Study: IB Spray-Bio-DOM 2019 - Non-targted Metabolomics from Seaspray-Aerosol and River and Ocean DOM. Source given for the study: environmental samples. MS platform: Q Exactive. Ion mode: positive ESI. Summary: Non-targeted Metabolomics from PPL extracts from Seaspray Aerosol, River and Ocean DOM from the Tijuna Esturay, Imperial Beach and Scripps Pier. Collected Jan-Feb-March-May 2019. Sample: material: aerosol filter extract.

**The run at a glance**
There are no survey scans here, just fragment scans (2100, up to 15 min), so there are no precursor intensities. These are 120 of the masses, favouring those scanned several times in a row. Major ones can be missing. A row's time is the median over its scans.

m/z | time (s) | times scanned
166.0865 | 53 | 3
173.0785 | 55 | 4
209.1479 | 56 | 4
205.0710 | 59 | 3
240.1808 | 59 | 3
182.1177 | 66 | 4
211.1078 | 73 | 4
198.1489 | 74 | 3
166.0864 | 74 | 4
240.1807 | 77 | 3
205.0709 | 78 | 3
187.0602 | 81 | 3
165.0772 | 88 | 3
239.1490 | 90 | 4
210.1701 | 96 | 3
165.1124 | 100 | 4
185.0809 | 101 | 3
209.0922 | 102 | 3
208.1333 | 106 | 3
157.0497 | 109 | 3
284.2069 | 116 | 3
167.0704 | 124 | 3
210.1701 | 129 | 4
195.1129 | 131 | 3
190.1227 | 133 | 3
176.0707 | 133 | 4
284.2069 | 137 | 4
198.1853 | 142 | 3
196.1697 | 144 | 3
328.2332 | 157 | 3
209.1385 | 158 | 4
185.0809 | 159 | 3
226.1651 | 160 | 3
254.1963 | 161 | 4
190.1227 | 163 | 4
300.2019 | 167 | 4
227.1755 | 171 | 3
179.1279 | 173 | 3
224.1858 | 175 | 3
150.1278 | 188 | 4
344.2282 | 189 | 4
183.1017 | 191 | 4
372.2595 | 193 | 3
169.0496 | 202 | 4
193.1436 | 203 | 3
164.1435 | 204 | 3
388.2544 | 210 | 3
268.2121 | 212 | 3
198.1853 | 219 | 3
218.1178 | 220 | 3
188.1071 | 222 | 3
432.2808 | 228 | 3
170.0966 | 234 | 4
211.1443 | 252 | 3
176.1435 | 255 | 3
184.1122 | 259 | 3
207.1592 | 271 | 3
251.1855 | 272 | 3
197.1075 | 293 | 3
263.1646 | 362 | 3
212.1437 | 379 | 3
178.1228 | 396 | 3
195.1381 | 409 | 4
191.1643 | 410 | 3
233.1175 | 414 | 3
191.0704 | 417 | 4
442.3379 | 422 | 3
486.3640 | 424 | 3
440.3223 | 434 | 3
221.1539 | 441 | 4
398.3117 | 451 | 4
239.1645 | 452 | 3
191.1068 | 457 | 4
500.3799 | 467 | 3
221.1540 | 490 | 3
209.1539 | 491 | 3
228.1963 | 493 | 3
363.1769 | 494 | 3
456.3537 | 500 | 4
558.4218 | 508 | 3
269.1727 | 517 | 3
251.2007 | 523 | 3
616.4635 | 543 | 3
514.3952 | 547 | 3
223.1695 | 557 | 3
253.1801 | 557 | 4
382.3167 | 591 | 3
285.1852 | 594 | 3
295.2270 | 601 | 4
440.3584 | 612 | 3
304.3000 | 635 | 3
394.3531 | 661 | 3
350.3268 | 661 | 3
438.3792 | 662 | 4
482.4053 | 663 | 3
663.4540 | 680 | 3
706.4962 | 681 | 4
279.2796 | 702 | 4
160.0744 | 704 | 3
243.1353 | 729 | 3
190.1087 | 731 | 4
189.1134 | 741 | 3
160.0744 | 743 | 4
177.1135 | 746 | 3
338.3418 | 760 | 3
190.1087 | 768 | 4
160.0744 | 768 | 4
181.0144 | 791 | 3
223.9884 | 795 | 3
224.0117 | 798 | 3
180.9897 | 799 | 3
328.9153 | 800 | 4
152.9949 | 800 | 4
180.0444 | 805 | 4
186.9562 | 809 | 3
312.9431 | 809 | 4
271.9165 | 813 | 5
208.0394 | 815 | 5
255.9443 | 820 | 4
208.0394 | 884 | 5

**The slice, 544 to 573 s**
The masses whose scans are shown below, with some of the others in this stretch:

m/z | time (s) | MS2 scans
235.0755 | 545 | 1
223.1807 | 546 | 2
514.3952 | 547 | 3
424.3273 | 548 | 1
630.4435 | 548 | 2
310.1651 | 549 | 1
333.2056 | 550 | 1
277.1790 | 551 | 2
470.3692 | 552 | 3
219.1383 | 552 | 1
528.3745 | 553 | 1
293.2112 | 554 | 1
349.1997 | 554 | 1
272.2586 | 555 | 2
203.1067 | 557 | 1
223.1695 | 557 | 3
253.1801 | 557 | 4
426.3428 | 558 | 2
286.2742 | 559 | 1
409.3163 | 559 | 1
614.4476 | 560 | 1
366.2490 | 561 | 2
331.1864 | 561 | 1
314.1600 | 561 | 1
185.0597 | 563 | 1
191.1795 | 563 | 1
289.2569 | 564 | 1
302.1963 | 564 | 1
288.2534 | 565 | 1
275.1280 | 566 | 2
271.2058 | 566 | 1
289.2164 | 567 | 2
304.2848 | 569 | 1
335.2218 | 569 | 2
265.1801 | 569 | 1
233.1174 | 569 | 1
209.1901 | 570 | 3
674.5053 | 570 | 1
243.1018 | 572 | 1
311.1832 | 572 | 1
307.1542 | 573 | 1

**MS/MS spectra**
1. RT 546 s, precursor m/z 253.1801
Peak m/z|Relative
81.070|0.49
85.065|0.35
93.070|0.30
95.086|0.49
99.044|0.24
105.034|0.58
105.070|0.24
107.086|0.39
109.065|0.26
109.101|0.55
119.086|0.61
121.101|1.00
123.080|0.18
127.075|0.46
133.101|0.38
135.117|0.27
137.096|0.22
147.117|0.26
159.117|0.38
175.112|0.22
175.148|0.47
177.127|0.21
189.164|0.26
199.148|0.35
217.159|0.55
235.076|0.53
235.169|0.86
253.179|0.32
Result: Likely formula C15H24O3 ([M+H]+, ion C15H25O3+).
Peak assignments: 81.070 C6H9+ | 85.065 C5H9O+ | 93.070 C7H9+ | 95.086 C7H11+ | 99.044 C5H7O2+ | 105.034 C7H5O+ | 105.070 C8H9+ | 107.086 C8H11+ | 109.065 C7H9O+ | 109.101 C8H13+ | 119.086 C9H11+ | 123.080 C8H11O+ | 127.075 C7H11O2+ | 133.101 C10H13+ | 135.117 C10H15+ | 137.096 C9H13O+ | 147.117 C11H15+ | 159.117 C12H15+ | 175.112 C12H15O+ | 175.148 C13H19+ (C2H6O3 lost) | 177.127 C12H17O+ (C3H8O2 lost) | 189.164 C14H21+ (CH2O2 + H2O lost) | 199.148 C15H19+ (3 H2O lost) | 217.159 C15H21O+ (2 H2O lost) | 235.169 C15H23O2+ (H2O lost) | 253.179 precursor

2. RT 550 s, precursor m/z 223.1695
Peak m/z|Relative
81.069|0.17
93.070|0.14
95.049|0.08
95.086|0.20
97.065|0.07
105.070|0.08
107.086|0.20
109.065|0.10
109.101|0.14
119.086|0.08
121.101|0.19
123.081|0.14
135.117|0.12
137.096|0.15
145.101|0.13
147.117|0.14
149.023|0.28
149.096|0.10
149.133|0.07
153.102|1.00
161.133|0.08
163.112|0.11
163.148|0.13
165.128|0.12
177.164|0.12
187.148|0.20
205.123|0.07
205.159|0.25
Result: Composition C14H23O2+; not identified further.
Peak assignments: 81.069 C6H9+ | 93.070 C7H9+ | 95.049 C6H7O+ | 95.086 C7H11+ | 97.065 C6H9O+ | 105.070 C8H9+ | 107.086 C8H11+ | 109.065 C7H9O+ | 109.101 C8H13+ | 119.086 C9H11+ | 123.081 C8H11O+ | 135.117 C10H15+ (C4H8O2 lost) | 137.096 C9H13O+ (C5H10O lost) | 145.101 C11H13+ | 147.117 C11H15+ (C3H8O2 lost) | 149.096 C10H13O+ (C4H10O lost) | 149.133 C11H17+ (C3H6O2 lost) | 161.133 C12H17+ (C2H6O2 lost) | 163.112 C11H15O+ (C3H8O lost) | 163.148 C12H19+ (C2H4O2 lost) | 165.128 C11H17O+ (C3H6O lost) | 177.164 C13H21+ (CH2O2 lost) | 187.148 C14H19+ (2 H2O lost) | 205.159 C14H21O+ (H2O lost)

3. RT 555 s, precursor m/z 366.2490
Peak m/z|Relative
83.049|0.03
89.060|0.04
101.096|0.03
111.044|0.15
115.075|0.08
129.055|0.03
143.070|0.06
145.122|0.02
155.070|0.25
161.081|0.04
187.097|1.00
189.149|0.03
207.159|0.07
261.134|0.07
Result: Likely formula C17H32O7 ([M+NH4]+, ion C17H36NO7+).
Structure candidates for C17H32O7 [M+NH4]+, most likely first: CCCCOCCOCCOCCOC(=O)CCCCC(=O)OC (in silico) (0.15) | none of these (0.85)
Peak assignments: 89.060 C4H9O2+ | 111.044 C6H7O2+ | 115.075 C6H11O2+ | 143.070 C7H11O3+ | 155.070 C8H11O3+ | 187.097 C9H15O4+ | 207.159 C10H23O4+

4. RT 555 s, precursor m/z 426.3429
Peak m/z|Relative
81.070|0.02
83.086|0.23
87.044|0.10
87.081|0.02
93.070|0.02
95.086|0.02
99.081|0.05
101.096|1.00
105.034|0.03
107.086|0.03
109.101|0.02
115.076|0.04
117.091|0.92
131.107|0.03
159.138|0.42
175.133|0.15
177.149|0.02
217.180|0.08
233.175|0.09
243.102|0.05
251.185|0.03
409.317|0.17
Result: Likely formula C21H44O7 ([M+NH4]+, ion C21H48NO7+).
Structure candidates for C21H44O7 [M+NH4]+, most likely first: CC(O)COC(C)COC(C)COC(C)COC(C)COC(C)COC(C)C (in silico) (0.14) | CC(C)OC(C)COC(C)COC(C)COC(C)COC(C)COC(C)CO (0.06) | CCCOCC(C)OCC(C)OCC(C)OCC(C)OCC(C)OCC(C)O (in silico) (0.05) | CCCOC(C)COC(C)COC(C)COC(C)COC(C)COC(C)CO (in silico) (0.03) | none of these (0.72)
Peak assignments: 83.086 C6H11+ | 87.044 C4H7O2+ | 99.081 C6H11O+ | 101.096 C6H13O+ | 115.076 C6H11O2+ | 117.091 C6H13O2+ | 159.138 C9H19O2+ | 175.133 C9H19O3+ | 217.180 C12H25O3+ | 233.175 C12H25O4+ | 409.317 C21H45O7+ (NH3 lost)

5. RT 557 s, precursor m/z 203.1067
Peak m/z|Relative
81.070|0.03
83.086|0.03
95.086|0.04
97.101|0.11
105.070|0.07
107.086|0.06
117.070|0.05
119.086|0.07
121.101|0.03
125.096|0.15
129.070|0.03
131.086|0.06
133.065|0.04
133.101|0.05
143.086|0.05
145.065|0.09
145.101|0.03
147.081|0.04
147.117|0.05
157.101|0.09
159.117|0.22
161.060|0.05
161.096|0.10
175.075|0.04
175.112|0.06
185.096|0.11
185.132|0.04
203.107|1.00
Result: Composition C13H15O2+; not identified further.
Peak assignments: 81.070 C6H9+ | 83.086 C6H11+ | 95.086 C7H11+ | 105.070 C8H9+ (C5H6O2 lost) | 107.086 C8H11+ (C5H4O2 lost) | 117.070 C9H9+ (C4H6O2 lost) | 119.086 C9H11+ (C4H4O2 lost) | 129.070 C10H9+ (C3H6O2 lost) | 131.086 C10H11+ (C3H4O2 lost) | 133.065 C9H9O+ (C4H6O lost) | 133.101 C10H13+ (C3H2O2 lost) | 143.086 C11H11+ (C2H4O2 lost) | 145.065 C10H9O+ (C3H6O lost) | 145.101 C11H13+ (C2H2O2 lost) | 147.081 C10H11O+ (C3H4O lost) | 147.117 C11H15+ (C2O2 lost) | 157.101 C12H13+ (CH2O2 lost) | 159.117 C12H15+ (CO2 lost) | 161.060 C10H9O2+ (C3H6 lost) | 161.096 C11H13O+ (C2H2O lost) | 175.075 C11H11O2+ (C2H4 lost) | 175.112 C12H15O+ (CO lost) | 185.096 C13H13O+ (H2O lost) | 203.107 precursor

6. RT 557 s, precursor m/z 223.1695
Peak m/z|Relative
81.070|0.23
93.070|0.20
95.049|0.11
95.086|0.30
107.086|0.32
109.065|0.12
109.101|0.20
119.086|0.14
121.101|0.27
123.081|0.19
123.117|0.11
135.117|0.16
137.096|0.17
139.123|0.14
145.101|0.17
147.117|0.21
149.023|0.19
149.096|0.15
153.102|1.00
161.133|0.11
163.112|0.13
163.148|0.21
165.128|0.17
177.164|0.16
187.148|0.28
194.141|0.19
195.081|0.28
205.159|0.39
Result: Likely formula C14H22O2 ([M+H]+, ion C14H23O2+).
Peak assignments: 81.070 C6H9+ | 93.070 C7H9+ | 95.049 C6H7O+ | 95.086 C7H11+ | 107.086 C8H11+ | 109.065 C7H9O+ | 109.101 C8H13+ | 119.086 C9H11+ | 123.081 C8H11O+ | 123.117 C9H15+ | 135.117 C10H15+ (C4H8O2 lost) | 137.096 C9H13O+ (C5H10O lost) | 145.101 C11H13+ | 147.117 C11H15+ (C3H8O2 lost) | 149.096 C10H13O+ (C4H10O lost) | 161.133 C12H17+ (C2H6O2 lost) | 163.112 C11H15O+ (C3H8O lost) | 163.148 C12H19+ (C2H4O2 lost) | 165.128 C11H17O+ (C3H6O lost) | 177.164 C13H21+ (CH2O2 lost) | 187.148 C14H19+ (2 H2O lost) | 205.159 C14H21O+ (H2O lost)

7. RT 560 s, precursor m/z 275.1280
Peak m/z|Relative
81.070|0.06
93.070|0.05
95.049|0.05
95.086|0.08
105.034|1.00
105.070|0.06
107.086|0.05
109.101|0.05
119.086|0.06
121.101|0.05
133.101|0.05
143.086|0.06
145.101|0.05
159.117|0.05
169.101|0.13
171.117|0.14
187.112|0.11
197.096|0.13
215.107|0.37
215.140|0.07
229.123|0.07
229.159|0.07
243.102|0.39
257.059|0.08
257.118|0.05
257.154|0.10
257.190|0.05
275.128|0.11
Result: Composition C16H19O4+; not identified further.
Peak assignments: 81.070 C6H9+ | 93.070 C7H9+ | 95.049 C6H7O+ | 95.086 C7H11+ | 105.034 C7H5O+ | 105.070 C8H9+ | 107.086 C8H11+ | 109.101 C8H13+ | 119.086 C9H11+ | 133.101 C10H13+ | 143.086 C11H11+ | 145.101 C11H13+ | 159.117 C12H15+ | 169.101 C13H13+ | 171.117 C13H15+ | 187.112 C13H15O+ (C3H4O3 lost) | 197.096 C14H13O+ (C2H6O3 lost) | 215.107 C14H15O2+ (C2H4O2 lost) | 229.123 C15H17O2+ (CH2O2 lost) | 243.102 C15H15O3+ (CH4O lost) | 257.118 C16H17O3+ (H2O lost) | 275.128 precursor

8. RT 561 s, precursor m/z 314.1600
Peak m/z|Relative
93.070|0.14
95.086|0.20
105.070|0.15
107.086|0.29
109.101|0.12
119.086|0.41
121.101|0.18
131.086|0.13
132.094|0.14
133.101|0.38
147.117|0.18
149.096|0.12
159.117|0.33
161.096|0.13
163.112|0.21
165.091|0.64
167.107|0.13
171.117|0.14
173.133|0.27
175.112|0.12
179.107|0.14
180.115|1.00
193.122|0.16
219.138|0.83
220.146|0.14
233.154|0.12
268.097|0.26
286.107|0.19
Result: Likely formula C15H20O6 ([M+NH4]+, ion C15H24NO6+). A better scan would help confirm this.
Peak assignments: 93.070 C7H9+ | 95.086 C7H11+ | 105.070 C8H9+ | 107.086 C8H11+ | 109.101 C8H13+ | 119.086 C9H11+ | 131.086 C10H11+ | 132.094 C10H12+• | 133.101 C10H13+ | 147.117 C11H15+ | 149.096 C10H13O+ | 159.117 C12H15+ | 161.096 C11H13O+ | 163.112 C11H15O+ | 165.091 C10H13O2+ | 167.107 C10H15O2+ | 171.117 C13H15+ | 173.133 C13H17+ | 175.112 C12H15O+ | 179.107 C11H15O2+ | 180.115 C11H16O2+• | 193.122 C12H17O2+ | 219.138 C14H19O2+ (CH5NO4 lost) | 220.146 C14H20O2+•

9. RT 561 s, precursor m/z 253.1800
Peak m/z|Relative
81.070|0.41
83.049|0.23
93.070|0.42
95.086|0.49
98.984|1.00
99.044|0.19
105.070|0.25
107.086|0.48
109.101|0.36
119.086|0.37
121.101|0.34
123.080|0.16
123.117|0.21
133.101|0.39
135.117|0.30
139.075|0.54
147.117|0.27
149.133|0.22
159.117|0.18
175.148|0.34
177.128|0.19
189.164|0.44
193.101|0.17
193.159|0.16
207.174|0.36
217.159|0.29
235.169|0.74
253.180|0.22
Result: Likely formula C15H24O3 ([M+H]+, ion C15H25O3+).
Peak assignments: 81.070 C6H9+ | 83.049 C5H7O+ | 93.070 C7H9+ | 95.086 C7H11+ | 99.044 C5H7O2+ | 105.070 C8H9+ | 107.086 C8H11+ | 109.101 C8H13+ | 119.086 C9H11+ | 123.080 C8H11O+ | 123.117 C9H15+ | 133.101 C10H13+ | 135.117 C10H15+ | 139.075 C8H11O2+ | 147.117 C11H15+ | 149.133 C11H17+ | 159.117 C12H15+ | 175.148 C13H19+ (C2H6O3 lost) | 177.128 C12H17O+ (C3H8O2 lost) | 189.164 C14H21+ (CH2O2 + H2O lost) | 193.159 C13H21O+ (C2H4O2 lost) | 207.174 C14H23O+ (CH2O2 lost) | 217.159 C15H21O+ (2 H2O lost) | 235.169 C15H23O2+ (H2O lost) | 253.180 precursor

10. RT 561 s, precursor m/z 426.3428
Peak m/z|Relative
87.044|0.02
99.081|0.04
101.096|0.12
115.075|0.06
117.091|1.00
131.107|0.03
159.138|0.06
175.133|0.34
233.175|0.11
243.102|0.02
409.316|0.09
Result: Likely formula C21H44O7 ([M+NH4]+, ion C21H48NO7+). Class: Organooxygen compounds.
Structure candidates for C21H44O7 [M+NH4]+, most likely first: CC(O)COC(C)COC(C)COC(C)COC(C)COC(C)COC(C)C (in silico) (0.14) | CC(C)OC(C)COC(C)COC(C)COC(C)COC(C)COC(C)CO (0.06) | CCCOCC(C)OCC(C)OCC(C)OCC(C)OCC(C)OCC(C)O (in silico) (0.05) | CCCOC(C)COC(C)COC(C)COC(C)COC(C)COC(C)CO (in silico) (0.03) | none of these (0.72)
Peak assignments: 99.081 C6H11O+ | 101.096 C6H13O+ | 115.075 C6H11O2+ | 117.091 C6H13O2+ | 159.138 C9H19O2+ | 175.133 C9H19O3+ | 233.175 C12H25O4+ | 409.316 C21H45O7+ (NH3 lost)

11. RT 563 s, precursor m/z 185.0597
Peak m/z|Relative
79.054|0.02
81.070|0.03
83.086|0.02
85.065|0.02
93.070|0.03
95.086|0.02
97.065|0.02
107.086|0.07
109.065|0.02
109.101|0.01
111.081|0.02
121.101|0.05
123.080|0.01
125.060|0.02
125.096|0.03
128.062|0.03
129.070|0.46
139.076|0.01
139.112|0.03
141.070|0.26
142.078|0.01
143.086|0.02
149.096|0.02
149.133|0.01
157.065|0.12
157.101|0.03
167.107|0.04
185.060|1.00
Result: Likely formula C12H8O2 ([M+H]+, ion C12H9O2+).
Peak assignments: 129.070 C10H9+ (C2O2 lost) | 141.070 C11H9+ (CO2 lost) | 157.065 C11H9O+ (CO lost) | 185.060 precursor

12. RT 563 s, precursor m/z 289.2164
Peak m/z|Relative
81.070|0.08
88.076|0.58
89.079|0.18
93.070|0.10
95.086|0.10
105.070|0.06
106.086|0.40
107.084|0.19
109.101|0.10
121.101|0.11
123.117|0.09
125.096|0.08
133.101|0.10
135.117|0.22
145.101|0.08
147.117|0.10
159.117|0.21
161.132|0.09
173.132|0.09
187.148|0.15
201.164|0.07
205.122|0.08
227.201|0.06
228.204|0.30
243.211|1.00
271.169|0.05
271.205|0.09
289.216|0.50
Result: Composition C19H29O2+; not identified further.
Peak assignments: 81.070 C6H9+ | 93.070 C7H9+ | 95.086 C7H11+ | 105.070 C8H9+ | 109.101 C8H13+ | 123.117 C9H15+ | 125.096 C8H13O+ | 133.101 C10H13+ | 135.117 C10H15+ | 145.101 C11H13+ | 147.117 C11H15+ | 159.117 C12H15+ | 161.132 C12H17+ | 173.132 C13H17+ | 187.148 C14H19+ | 201.164 C15H21+ (C4H8O2 lost) | 205.122 C13H17O2+ (C6H12 lost) | 243.211 C18H27+ (CH2O2 lost) | 271.205 C19H27O+ (H2O lost) | 289.216 precursor

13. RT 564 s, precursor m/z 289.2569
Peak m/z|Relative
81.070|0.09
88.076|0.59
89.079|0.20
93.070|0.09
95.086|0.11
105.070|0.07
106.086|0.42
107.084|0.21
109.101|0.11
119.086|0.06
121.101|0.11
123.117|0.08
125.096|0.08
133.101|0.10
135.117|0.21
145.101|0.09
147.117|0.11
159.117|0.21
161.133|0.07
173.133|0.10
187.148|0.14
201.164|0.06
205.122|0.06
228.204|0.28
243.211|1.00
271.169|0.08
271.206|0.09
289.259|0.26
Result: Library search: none. No confident formula. By mass alone: 88.076 C4H10NO+, 81.070 C6H9+.

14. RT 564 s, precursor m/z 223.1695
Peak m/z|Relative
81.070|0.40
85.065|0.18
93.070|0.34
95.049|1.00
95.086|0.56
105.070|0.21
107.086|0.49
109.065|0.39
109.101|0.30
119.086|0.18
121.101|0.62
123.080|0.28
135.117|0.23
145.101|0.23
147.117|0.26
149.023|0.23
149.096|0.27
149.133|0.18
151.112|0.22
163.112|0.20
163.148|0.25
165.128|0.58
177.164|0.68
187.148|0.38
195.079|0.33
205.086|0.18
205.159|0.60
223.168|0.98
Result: Likely formula C14H22O2 ([M+H]+, ion C14H23O2+).
Peak assignments: 81.070 C6H9+ | 85.065 C5H9O+ | 93.070 C7H9+ | 95.049 C6H7O+ | 95.086 C7H11+ | 105.070 C8H9+ | 107.086 C8H11+ | 109.065 C7H9O+ | 109.101 C8H13+ | 119.086 C9H11+ | 123.080 C8H11O+ | 135.117 C10H15+ (C4H8O2 lost) | 145.101 C11H13+ | 147.117 C11H15+ (C3H8O2 lost) | 149.096 C10H13O+ (C4H10O lost) | 149.133 C11H17+ (C3H6O2 lost) | 151.112 C10H15O+ (C4H8O lost) | 163.112 C11H15O+ (C3H8O lost) | 163.148 C12H19+ (C2H4O2 lost) | 165.128 C11H17O+ (C3H6O lost) | 177.164 C13H21+ (CH2O2 lost) | 187.148 C14H19+ (2 H2O lost) | 205.159 C14H21O+ (H2O lost) | 223.168 precursor

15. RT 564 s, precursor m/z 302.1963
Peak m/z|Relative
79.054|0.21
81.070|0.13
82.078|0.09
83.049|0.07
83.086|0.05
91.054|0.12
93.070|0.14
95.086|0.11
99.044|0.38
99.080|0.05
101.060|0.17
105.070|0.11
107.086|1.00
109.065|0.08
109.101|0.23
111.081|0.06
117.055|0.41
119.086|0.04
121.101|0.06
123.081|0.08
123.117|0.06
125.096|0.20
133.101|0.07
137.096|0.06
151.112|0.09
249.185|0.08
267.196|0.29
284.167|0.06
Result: Likely formula C15H24O5 ([M+NH4]+, ion C15H28NO5+).
Peak assignments: 79.054 C6H7+ | 81.070 C6H9+ | 83.049 C5H7O+ | 83.086 C6H11+ | 91.054 C7H7+ | 93.070 C7H9+ | 95.086 C7H11+ | 99.044 C5H7O2+ | 99.080 C6H11O+ | 101.060 C5H9O2+ | 105.070 C8H9+ | 107.086 C8H11+ | 109.065 C7H9O+ | 109.101 C8H13+ | 111.081 C7H11O+ | 117.055 C5H9O3+ | 119.086 C9H11+ | 123.081 C8H11O+ | 123.117 C9H15+ | 125.096 C8H13O+ | 133.101 C10H13+ | 137.096 C9H13O+ | 151.112 C10H15O+

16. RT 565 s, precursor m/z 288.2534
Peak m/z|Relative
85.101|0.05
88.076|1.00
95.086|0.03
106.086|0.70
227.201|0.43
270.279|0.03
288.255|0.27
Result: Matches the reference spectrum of Lauryl diethanolamide. Formula C16H33NO3, ion [M+H]+, structure CCCCCCCCCCCC(=O)N(CCO)CCO. Chain isomers are possible.
Peak assignments: 85.101 C6H13+ | 88.076 C4H10NO+ | 95.086 C7H11+ | 106.086 C4H12NO2+ | 227.201 C14H27O2+ (C2H7NO lost) | 288.255 precursor

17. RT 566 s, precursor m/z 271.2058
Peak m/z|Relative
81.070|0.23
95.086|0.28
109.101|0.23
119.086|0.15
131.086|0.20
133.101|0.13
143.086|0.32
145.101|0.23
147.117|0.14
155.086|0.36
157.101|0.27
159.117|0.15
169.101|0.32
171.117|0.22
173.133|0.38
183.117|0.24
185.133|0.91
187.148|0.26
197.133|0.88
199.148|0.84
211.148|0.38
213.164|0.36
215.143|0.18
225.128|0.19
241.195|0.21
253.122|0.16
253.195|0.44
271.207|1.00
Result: Composition C19H27O+; not identified further.
Peak assignments: 81.070 C6H9+ | 95.086 C7H11+ | 109.101 C8H13+ | 119.086 C9H11+ | 131.086 C10H11+ | 133.101 C10H13+ | 143.086 C11H11+ | 145.101 C11H13+ | 147.117 C11H15+ | 155.086 C12H11+ | 157.101 C12H13+ | 159.117 C12H15+ | 169.101 C13H13+ | 171.117 C13H15+ | 173.133 C13H17+ (C6H10O lost) | 183.117 C14H15+ (C5H12O lost) | 185.133 C14H17+ (C5H10O lost) | 187.148 C14H19+ (C5H8O lost) | 197.133 C15H17+ (C4H10O lost) | 199.148 C15H19+ (C4H8O lost) | 211.148 C16H19+ (C3H8O lost) | 213.164 C16H21+ (C3H6O lost) | 215.143 C15H19O+ (C4H8 lost) | 241.195 C18H25+ (CH2O lost) | 253.195 C19H25+ (H2O lost) | 271.207 precursor

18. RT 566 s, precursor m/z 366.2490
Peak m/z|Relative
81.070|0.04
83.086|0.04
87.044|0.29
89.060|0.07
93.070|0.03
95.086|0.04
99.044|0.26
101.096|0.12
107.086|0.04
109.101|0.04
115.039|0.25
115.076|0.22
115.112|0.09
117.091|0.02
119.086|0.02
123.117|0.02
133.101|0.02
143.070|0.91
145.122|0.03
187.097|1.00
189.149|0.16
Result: Likely formula C17H32O7 ([M+NH4]+, ion C17H36NO7+). Class: Carboxylic acids and derivatives.
Peak assignments: 81.070 C6H9+ | 87.044 C4H7O2+ | 89.060 C4H9O2+ | 95.086 C7H11+ | 99.044 C5H7O2+ | 101.096 C6H13O+ | 107.086 C8H11+ | 115.039 C5H7O3+ | 115.076 C6H11O2+ | 115.112 C7H15O+ | 143.070 C7H11O3+ | 187.097 C9H15O4+ | 189.149 C10H21O3+

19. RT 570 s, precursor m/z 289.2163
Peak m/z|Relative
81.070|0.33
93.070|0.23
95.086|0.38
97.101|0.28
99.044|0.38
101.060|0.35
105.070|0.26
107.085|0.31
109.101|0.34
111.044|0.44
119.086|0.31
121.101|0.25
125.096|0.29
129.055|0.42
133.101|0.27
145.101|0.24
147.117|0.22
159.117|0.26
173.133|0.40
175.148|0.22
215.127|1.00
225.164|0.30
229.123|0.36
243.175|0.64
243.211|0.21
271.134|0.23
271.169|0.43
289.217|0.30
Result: Composition C19H29O2+; not identified further.
Peak assignments: 81.070 C6H9+ | 93.070 C7H9+ | 95.086 C7H11+ | 97.101 C7H13+ | 99.044 C5H7O2+ | 101.060 C5H9O2+ | 105.070 C8H9+ | 107.085 C8H11+ | 109.101 C8H13+ | 111.044 C6H7O2+ | 119.086 C9H11+ | 125.096 C8H13O+ | 133.101 C10H13+ | 145.101 C11H13+ | 147.117 C11H15+ | 159.117 C12H15+ | 173.133 C13H17+ | 175.148 C13H19+ | 225.164 C17H21+ | 243.175 C17H23O+ (C2H6O lost) | 243.211 C18H27+ (CH2O2 lost) | 289.217 precursor

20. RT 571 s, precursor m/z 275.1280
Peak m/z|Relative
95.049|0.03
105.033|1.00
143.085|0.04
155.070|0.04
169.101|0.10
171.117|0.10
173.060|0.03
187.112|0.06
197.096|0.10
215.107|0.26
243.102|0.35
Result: Composition C16H19O4+; not identified further.
Peak assignments: 105.033 C7H5O+ | 155.070 C8H11O3+ | 169.101 C13H13+ | 171.117 C13H15+ | 187.112 C13H15O+ (C3H4O3 lost) | 197.096 C14H13O+ (C2H6O3 lost) | 215.107 C14H15O2+ (C2H4O2 lost) | 243.102 C15H15O3+ (CH4O lost)

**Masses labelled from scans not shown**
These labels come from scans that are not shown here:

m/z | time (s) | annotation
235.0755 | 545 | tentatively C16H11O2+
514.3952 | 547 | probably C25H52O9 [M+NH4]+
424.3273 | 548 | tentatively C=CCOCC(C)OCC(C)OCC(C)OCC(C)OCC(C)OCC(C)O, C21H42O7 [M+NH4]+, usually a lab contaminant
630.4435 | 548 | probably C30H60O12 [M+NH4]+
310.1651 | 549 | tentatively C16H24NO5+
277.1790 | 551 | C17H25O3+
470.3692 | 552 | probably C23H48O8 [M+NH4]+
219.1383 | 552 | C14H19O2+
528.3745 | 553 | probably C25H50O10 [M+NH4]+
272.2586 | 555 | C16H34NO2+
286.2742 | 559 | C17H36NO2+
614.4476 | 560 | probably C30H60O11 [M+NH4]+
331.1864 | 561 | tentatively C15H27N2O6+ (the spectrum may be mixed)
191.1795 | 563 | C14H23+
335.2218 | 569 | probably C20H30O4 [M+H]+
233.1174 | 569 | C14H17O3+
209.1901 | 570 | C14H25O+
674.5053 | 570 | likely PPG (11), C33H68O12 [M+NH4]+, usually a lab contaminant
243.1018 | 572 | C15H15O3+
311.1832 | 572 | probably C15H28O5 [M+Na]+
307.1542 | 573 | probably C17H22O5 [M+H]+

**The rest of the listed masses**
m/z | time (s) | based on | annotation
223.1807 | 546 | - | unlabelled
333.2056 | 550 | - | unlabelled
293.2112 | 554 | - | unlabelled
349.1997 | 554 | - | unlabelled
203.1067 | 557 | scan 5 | C13H15O2+
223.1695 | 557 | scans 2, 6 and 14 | probably C14H22O2 [M+H]+
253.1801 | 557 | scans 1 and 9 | probably C15H24O3 [M+H]+
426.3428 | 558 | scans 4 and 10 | probably C21H44O7 [M+NH4]+
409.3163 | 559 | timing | probably [M+H]+ of the molecule that gives 426.3428 (C21H44O7)
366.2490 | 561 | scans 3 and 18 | probably C17H32O7 [M+NH4]+
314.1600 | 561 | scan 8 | probably C15H20O6 [M+NH4]+
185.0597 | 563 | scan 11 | probably C12H8O2 [M+H]+
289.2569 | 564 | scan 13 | unlabelled
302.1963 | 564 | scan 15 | probably C15H24O5 [M+NH4]+
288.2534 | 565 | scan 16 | putatively Lauryl diethanolamide or an isomer, C16H33NO3 [M+H]+, usually a lab contaminant
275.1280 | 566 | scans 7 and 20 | C16H19O4+
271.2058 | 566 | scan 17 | C19H27O+
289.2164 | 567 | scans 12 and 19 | C19H29O2+
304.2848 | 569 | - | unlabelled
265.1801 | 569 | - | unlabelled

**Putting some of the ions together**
- At 558 s, 2 masses probably come from one molecule, C21H44O7: 426.3428 [M+NH4]+ and 409.3163 [M+H]+.